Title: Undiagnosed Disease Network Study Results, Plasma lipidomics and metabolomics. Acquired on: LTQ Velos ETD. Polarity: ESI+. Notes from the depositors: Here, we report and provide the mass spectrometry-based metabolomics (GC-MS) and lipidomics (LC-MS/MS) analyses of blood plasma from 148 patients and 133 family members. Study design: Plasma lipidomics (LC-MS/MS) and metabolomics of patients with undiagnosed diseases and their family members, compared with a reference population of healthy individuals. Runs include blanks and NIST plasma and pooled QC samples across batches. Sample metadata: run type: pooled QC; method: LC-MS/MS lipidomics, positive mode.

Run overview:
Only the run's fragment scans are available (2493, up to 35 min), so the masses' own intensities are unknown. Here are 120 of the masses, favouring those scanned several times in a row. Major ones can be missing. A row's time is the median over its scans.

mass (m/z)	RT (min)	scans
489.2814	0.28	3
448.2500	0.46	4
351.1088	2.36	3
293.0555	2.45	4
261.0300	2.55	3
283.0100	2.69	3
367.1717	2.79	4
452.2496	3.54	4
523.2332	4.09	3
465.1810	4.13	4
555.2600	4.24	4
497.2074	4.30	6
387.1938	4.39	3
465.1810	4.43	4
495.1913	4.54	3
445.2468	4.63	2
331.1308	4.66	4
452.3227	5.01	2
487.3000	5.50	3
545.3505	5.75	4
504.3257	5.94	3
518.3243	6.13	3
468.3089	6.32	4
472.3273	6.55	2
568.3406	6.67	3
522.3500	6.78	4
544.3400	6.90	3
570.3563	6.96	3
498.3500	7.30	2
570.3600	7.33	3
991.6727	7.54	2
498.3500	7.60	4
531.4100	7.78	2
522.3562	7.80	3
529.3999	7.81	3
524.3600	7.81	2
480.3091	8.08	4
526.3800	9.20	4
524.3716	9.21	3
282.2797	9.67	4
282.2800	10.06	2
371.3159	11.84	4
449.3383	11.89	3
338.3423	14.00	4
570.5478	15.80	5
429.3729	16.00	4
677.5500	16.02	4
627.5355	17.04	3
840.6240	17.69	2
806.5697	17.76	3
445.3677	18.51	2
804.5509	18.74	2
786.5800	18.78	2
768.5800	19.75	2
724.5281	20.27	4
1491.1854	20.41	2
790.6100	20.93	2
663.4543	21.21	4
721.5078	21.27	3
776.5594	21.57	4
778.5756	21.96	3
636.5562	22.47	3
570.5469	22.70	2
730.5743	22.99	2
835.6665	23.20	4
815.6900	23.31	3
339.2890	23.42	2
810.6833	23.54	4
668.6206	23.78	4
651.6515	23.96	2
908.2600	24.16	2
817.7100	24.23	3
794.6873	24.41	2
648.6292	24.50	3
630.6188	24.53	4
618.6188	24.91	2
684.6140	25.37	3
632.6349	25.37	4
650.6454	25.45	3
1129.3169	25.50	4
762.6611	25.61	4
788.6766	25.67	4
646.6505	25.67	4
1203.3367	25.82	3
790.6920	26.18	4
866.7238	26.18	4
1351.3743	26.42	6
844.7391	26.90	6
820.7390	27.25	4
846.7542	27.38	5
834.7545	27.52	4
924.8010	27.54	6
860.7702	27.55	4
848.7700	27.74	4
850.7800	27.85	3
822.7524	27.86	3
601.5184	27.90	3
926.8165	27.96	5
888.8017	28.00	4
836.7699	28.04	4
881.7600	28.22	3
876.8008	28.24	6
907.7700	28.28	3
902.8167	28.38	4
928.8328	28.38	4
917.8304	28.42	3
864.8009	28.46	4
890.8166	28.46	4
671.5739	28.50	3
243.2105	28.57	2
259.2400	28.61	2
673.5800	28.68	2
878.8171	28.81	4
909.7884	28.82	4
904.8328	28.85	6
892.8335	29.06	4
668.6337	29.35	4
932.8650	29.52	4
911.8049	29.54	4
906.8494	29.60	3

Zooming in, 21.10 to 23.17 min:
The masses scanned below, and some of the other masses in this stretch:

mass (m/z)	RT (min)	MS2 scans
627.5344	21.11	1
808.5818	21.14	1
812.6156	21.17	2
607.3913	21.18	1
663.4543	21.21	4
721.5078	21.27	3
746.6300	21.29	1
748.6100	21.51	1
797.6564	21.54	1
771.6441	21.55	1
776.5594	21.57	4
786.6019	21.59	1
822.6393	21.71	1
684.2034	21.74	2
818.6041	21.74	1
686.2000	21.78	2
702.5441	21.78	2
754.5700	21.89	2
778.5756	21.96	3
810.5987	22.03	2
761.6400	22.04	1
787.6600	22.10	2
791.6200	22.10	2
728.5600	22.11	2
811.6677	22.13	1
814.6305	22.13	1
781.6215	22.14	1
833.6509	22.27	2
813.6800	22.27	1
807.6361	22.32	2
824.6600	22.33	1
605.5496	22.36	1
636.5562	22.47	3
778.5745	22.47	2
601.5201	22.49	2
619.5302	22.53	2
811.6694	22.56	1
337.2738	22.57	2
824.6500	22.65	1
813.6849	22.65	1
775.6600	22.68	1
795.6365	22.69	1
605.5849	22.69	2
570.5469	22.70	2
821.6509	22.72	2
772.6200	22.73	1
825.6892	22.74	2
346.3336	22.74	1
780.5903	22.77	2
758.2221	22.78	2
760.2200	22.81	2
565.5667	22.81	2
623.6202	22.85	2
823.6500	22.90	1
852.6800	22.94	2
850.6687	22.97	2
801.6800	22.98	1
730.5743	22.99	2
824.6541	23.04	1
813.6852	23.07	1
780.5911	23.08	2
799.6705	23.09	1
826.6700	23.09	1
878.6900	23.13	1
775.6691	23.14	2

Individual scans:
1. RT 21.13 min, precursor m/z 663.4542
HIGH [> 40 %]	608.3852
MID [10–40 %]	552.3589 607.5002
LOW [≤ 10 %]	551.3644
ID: Composition C42H64O4P+; not identified further. This scan alone may not settle the call. Some main peaks are unassigned, so the spectrum may be mixed.

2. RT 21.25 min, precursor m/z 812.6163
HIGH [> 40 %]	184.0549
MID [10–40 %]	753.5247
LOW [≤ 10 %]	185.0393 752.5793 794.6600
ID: Ion formula probably C46H87NO8P+. Some main peaks are unassigned, so the spectrum may be mixed.

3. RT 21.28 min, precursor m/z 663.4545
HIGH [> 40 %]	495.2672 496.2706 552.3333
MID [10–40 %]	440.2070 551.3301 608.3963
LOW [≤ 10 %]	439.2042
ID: [M+H]+ of C42H63O4P, probably Tris(2,4-di-tert-butylphenyl)phosphate, CC(C)(C)c1ccc(OP(=O)(Oc2ccc(C(C)(C)C)cc2C(C)(C)C)Oc2ccc(C(C)(C)C)cc2C(C)(C)C)c(C(C)(C)C)c1.

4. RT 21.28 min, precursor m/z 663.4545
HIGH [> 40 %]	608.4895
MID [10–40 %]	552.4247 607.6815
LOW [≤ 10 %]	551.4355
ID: Composition C42H64O4P+; not identified further. This scan alone may not settle the call. Some main peaks are unassigned, so the spectrum may be mixed.

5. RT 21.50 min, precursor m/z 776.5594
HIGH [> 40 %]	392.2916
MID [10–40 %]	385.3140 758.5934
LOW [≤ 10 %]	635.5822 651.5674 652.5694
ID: Tentatively the lipid PE 40:5 (C45H80NO8P, [M+H-H2O]+). (p = 0.58).
Peak formulas, by exact mass:
- 392.2916 C20H43NO4P+

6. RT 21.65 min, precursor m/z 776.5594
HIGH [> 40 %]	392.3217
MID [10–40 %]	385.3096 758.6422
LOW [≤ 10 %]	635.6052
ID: Composition C45H79NO7P+; not identified further. (p = 0.96). Likely class: Glycerophospholipids. This scan alone may not settle the call.
Peak formulas, by exact mass:
- 385.3096 C26H41O2+

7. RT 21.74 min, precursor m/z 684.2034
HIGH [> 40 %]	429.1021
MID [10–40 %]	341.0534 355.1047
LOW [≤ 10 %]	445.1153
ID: Reads as siloxane background ion. This scan alone may not settle the call. (p = 0.93)

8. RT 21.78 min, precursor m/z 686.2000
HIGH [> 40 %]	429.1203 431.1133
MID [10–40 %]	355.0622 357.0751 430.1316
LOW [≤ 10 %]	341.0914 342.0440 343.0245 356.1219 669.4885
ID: Reads as siloxane background ion. This scan alone may not settle the call. (p = 0.93)

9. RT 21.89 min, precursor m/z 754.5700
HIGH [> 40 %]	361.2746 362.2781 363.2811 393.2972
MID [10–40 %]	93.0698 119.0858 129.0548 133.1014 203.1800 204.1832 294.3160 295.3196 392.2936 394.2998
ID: Fragments with one fitting formula: 133.1014 C10H13+, 129.0548 C6H9O3+, 119.0858 C9H11+, 93.0698 C7H9+.

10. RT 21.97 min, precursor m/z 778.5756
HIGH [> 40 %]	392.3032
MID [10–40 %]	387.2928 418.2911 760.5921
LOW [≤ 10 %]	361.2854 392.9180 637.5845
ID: Ion formula probably C45H81NO7P+.

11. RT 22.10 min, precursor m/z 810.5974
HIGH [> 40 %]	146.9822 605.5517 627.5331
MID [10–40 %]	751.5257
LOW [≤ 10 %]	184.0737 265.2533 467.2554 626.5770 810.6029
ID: Composition C44H86NNaO8P+; not identified further. This scan alone may not settle the call. (p = 0.91).
Peak formulas, by exact mass:
- 146.9822 C2H5NaO4P+
- 467.2554 C23H41NaO6P+
- 751.5257 C41H77NaO8P+ (C3H9N lost)
- 810.6029 C44H86NNaO8P+ precursor

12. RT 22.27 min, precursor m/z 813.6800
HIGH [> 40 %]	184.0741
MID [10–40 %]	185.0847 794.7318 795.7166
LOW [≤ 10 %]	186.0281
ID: Lipid: SM 42:2;O2 (C47H93N2O6P, [M+H]+). Sum composition; the individual chains are not resolved.
Peak formulas, by exact mass:
- 184.0741 C5H15NO4P+

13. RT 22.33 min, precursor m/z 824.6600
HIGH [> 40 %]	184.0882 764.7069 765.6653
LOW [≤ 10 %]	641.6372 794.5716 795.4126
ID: Ion formula probably C45H92N3NaO6P+. Another ion of the same compound would help confirm this. (p = 0.70).
Peak formulas, by exact mass:
- 765.6653 C44H91N2NaO4P+ (CHNO2 lost)

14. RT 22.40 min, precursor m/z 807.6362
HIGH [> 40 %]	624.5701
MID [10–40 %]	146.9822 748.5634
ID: Tentatively the lipid SM 40:2;O2 (C45H89N2O6P, [M+Na]+). (p = 0.51).
Peak formulas, by exact mass:
- 146.9822 C2H5NaO4P+
- 748.5634 C42H80NNaO6P+ (C3H9N lost)

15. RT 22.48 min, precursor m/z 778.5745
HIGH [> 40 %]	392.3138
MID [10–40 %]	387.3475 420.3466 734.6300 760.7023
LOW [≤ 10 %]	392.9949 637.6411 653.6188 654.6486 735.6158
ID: Composition C45H81NO7P+; not identified further. This scan alone may not settle the call.

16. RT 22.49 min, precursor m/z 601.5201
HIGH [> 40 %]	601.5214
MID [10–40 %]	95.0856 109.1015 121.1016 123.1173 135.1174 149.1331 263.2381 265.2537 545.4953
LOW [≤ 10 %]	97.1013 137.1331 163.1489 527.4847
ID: Ion formula probably C39H69O4+. (p = 0.85).
Peak formulas, by exact mass:
- 95.0856 C7H11+
- 97.1013 C7H13+
- 109.1015 C8H13+
- 121.1016 C9H13+
- 123.1173 C9H15+
- 135.1174 C10H15+
- 137.1331 C10H17+
- 149.1331 C11H17+
- 163.1489 C12H19+
- 263.2381 C18H31O+
- 265.2537 C18H33O+
- 527.4847 C36H63O2+ (C3H6O2 lost)
- 545.4953 C36H65O3+ (C3H4O lost)
- 601.5214 C39H69O4+ precursor

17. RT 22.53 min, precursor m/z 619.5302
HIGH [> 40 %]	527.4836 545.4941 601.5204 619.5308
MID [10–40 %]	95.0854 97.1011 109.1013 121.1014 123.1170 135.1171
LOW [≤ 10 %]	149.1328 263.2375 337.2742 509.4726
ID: Likely formula C39H70O5 ([M+H]+, ion C39H71O5+). (p = 0.85).
Peak formulas, by exact mass:
- 95.0854 C7H11+
- 97.1011 C7H13+
- 109.1013 C8H13+
- 121.1014 C9H13+
- 123.1170 C9H15+
- 135.1171 C10H15+
- 149.1328 C11H17+
- 263.2375 C18H31O+
- 337.2742 C21H37O3+
- 509.4726 C36H61O+
- 527.4836 C36H63O2+ (C3H8O3 lost)
- 545.4941 C36H65O3+ (C3H6O2 lost)
- 601.5204 C39H69O4+ (H2O lost)
- 619.5308 C39H71O5+ precursor

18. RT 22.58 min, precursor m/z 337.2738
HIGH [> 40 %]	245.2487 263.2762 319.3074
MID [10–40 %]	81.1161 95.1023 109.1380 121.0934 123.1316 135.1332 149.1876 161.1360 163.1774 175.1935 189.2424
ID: Ion formula probably C21H37O3+.

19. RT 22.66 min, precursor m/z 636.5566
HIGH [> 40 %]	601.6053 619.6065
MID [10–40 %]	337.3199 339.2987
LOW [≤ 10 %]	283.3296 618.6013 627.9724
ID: Comes out with scan 17, and together they fit one molecule, C39H70O5, as [M+H]+ there and [M+NH4]+ here. Going by this scan only: Reads as inorganic or metal-containing ion. (p = 0.80)

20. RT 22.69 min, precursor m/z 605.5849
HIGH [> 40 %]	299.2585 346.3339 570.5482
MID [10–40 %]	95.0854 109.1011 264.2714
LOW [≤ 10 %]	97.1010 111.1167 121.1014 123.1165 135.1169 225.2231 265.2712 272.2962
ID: Reads as inorganic or metal-containing ion. This scan alone may not settle the call. (p = 0.78)

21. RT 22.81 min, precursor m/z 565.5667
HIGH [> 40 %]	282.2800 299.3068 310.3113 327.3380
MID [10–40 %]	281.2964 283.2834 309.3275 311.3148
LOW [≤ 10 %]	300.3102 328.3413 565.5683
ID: Likely N-[2-(hexadecanoylamino)ethyl]octadecanamide, CCCCCCCCCCCCCCCCCC(=O)NCCNC(=O)CCCCCCCCCCCCCCC or a close isomer (C36H72N2O2, [M+H]+). (p = 0.73). Likely class: Fatty Acyls.
Peak formulas, by exact mass:
- 281.2964 C18H37N2+
- 282.2800 C18H36NO+
- 299.3068 C18H39N2O+
- 309.3275 C20H41N2+
- 310.3113 C20H40NO+
- 327.3380 C20H43N2O+
- 565.5683 C36H73N2O2+ precursor

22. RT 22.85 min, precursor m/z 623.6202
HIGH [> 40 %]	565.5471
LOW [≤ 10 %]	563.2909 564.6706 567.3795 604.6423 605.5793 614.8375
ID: Reads as inorganic or metal-containing ion. This scan alone may not settle the call. (p = 0.78)

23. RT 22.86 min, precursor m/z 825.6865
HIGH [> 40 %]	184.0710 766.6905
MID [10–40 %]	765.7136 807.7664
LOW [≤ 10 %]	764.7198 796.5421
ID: Composition C48H94N2O6P+; not identified further. This scan alone may not settle the call.

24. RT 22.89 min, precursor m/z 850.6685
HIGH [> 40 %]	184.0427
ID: Ion formula probably C50H93NO7P+. This scan alone may not settle the call.

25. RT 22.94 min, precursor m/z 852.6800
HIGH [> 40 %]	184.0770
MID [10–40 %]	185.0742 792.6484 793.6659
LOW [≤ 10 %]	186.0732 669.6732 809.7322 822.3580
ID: Composition C50H95NO7P+; not identified further. This scan alone may not settle the call.

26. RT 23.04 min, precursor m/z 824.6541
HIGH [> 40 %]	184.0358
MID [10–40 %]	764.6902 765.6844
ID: Ion formula probably C48H91NO7P+. This scan alone may not settle the call.

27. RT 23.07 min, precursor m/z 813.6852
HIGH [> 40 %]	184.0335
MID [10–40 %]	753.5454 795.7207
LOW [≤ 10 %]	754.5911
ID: Ion formula probably C47H94N2O6P+. This scan alone may not settle the call. Some main peaks are unassigned, so the spectrum may be mixed.

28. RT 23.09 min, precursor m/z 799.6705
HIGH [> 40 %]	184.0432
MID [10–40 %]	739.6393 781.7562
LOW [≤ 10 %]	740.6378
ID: Tentatively the lipid SM 41:2;O2 (C46H91N2O6P, [M+H]+). This scan alone may not settle the call. (p = 0.69).
Peak formulas, by exact mass:
- 739.6393 C45H88O5P+ (CH4N2O lost)

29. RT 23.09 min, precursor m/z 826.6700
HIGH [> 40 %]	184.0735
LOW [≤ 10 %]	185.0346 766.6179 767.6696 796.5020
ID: Level 3: PC O-40:3 | C48H92NO7P | [M+H]+. Only the total of carbons and double bonds is known.
Peak formulas, by exact mass:
- 184.0735 C5H15NO4P+
- 767.6696 C47H92O5P+ (CHNO2 lost)

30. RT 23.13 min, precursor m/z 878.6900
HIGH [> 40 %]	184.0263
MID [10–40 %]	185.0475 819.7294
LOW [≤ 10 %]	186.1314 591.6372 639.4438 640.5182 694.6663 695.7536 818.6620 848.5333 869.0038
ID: Ion formula probably C52H95NO7P+. What was isolated is the M+2 isotope of that ion.

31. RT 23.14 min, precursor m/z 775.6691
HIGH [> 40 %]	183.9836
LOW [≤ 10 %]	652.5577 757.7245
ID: Ion formula probably C44H92N2O6P+. Some main peaks are unassigned, so the spectrum may be mixed.

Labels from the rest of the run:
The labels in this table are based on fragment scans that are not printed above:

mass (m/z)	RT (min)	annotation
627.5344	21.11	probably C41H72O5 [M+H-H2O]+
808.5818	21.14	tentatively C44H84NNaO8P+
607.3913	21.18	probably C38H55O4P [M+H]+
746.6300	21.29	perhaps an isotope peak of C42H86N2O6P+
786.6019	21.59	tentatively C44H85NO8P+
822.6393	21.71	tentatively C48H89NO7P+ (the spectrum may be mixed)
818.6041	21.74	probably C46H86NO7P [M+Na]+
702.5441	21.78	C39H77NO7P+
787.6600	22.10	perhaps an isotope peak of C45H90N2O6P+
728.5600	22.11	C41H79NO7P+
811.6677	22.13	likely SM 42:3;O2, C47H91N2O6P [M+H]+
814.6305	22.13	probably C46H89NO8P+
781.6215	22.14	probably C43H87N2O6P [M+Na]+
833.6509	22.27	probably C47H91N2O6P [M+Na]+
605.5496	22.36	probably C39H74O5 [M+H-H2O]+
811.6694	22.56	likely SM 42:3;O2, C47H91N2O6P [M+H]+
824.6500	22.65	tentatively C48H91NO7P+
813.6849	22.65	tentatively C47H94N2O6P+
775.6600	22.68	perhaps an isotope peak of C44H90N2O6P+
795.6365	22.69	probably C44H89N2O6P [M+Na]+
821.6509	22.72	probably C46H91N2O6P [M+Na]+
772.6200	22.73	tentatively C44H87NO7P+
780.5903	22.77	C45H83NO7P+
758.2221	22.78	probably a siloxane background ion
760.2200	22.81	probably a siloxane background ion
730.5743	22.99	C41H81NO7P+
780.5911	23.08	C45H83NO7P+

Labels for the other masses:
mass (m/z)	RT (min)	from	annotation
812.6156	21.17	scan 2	tentatively C46H87NO8P+ (the spectrum may be mixed)
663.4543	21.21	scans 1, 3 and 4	likely Tris(2,4-di-tert-butylphenyl)phosphate, C42H63O4P [M+H]+, usually a lab contaminant
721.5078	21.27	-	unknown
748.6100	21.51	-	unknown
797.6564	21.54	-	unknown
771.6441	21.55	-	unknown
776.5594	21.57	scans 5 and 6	tentatively PE 40:5, C45H80NO8P [M+H-H2O]+
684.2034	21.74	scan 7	probably a siloxane background ion
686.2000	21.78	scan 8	probably a siloxane background ion
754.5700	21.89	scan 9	unknown
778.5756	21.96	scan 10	tentatively C45H81NO7P+
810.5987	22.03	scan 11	probably C44H86NNaO8P+
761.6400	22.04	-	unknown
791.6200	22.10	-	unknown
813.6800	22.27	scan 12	SM 42:2;O2, C47H93N2O6P [M+H]+
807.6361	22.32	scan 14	tentatively SM 40:2;O2, C45H89N2O6P [M+Na]+
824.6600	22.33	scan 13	tentatively C45H92N3NaO6P+
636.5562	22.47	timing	probably [M+NH4]+ of the molecule that gives 619.5302 (C39H70O5)
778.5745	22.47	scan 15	probably C45H81NO7P+
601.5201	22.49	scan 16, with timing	probably [M+H-H2O]+ of the molecule that gives 619.5302 (C39H70O5)
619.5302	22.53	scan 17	probably C39H70O5 [M+H]+
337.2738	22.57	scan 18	tentatively C21H37O3+
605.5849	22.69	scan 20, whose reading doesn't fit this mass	unknown
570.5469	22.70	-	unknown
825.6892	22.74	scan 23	probably C48H94N2O6P+
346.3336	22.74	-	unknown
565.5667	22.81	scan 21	likely N-[2-(hexadecanoylamino)ethyl]octadecanamide or an isomer, C36H72N2O2 [M+H]+, usually a lab contaminant
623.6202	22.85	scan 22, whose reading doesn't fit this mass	unknown
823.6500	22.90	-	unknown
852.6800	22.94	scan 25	probably C50H95NO7P+
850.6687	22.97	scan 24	tentatively C50H93NO7P+
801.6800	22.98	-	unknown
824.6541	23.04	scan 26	tentatively C48H91NO7P+
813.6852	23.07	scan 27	tentatively C47H94N2O6P+ (the spectrum may be mixed)
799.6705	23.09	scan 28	tentatively SM 41:2;O2, C46H91N2O6P [M+H]+
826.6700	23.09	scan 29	PC O-40:3, C48H92NO7P [M+H]+
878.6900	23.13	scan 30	perhaps an isotope peak of C52H95NO7P+
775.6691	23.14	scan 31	tentatively C44H92N2O6P+ (the spectrum may be mixed)

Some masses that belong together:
- At 22.53 min, 3 masses probably come from one molecule, C39H70O5: 619.5302 [M+H]+, 636.5562 [M+NH4]+ and 601.5201 [M+H-H2O]+.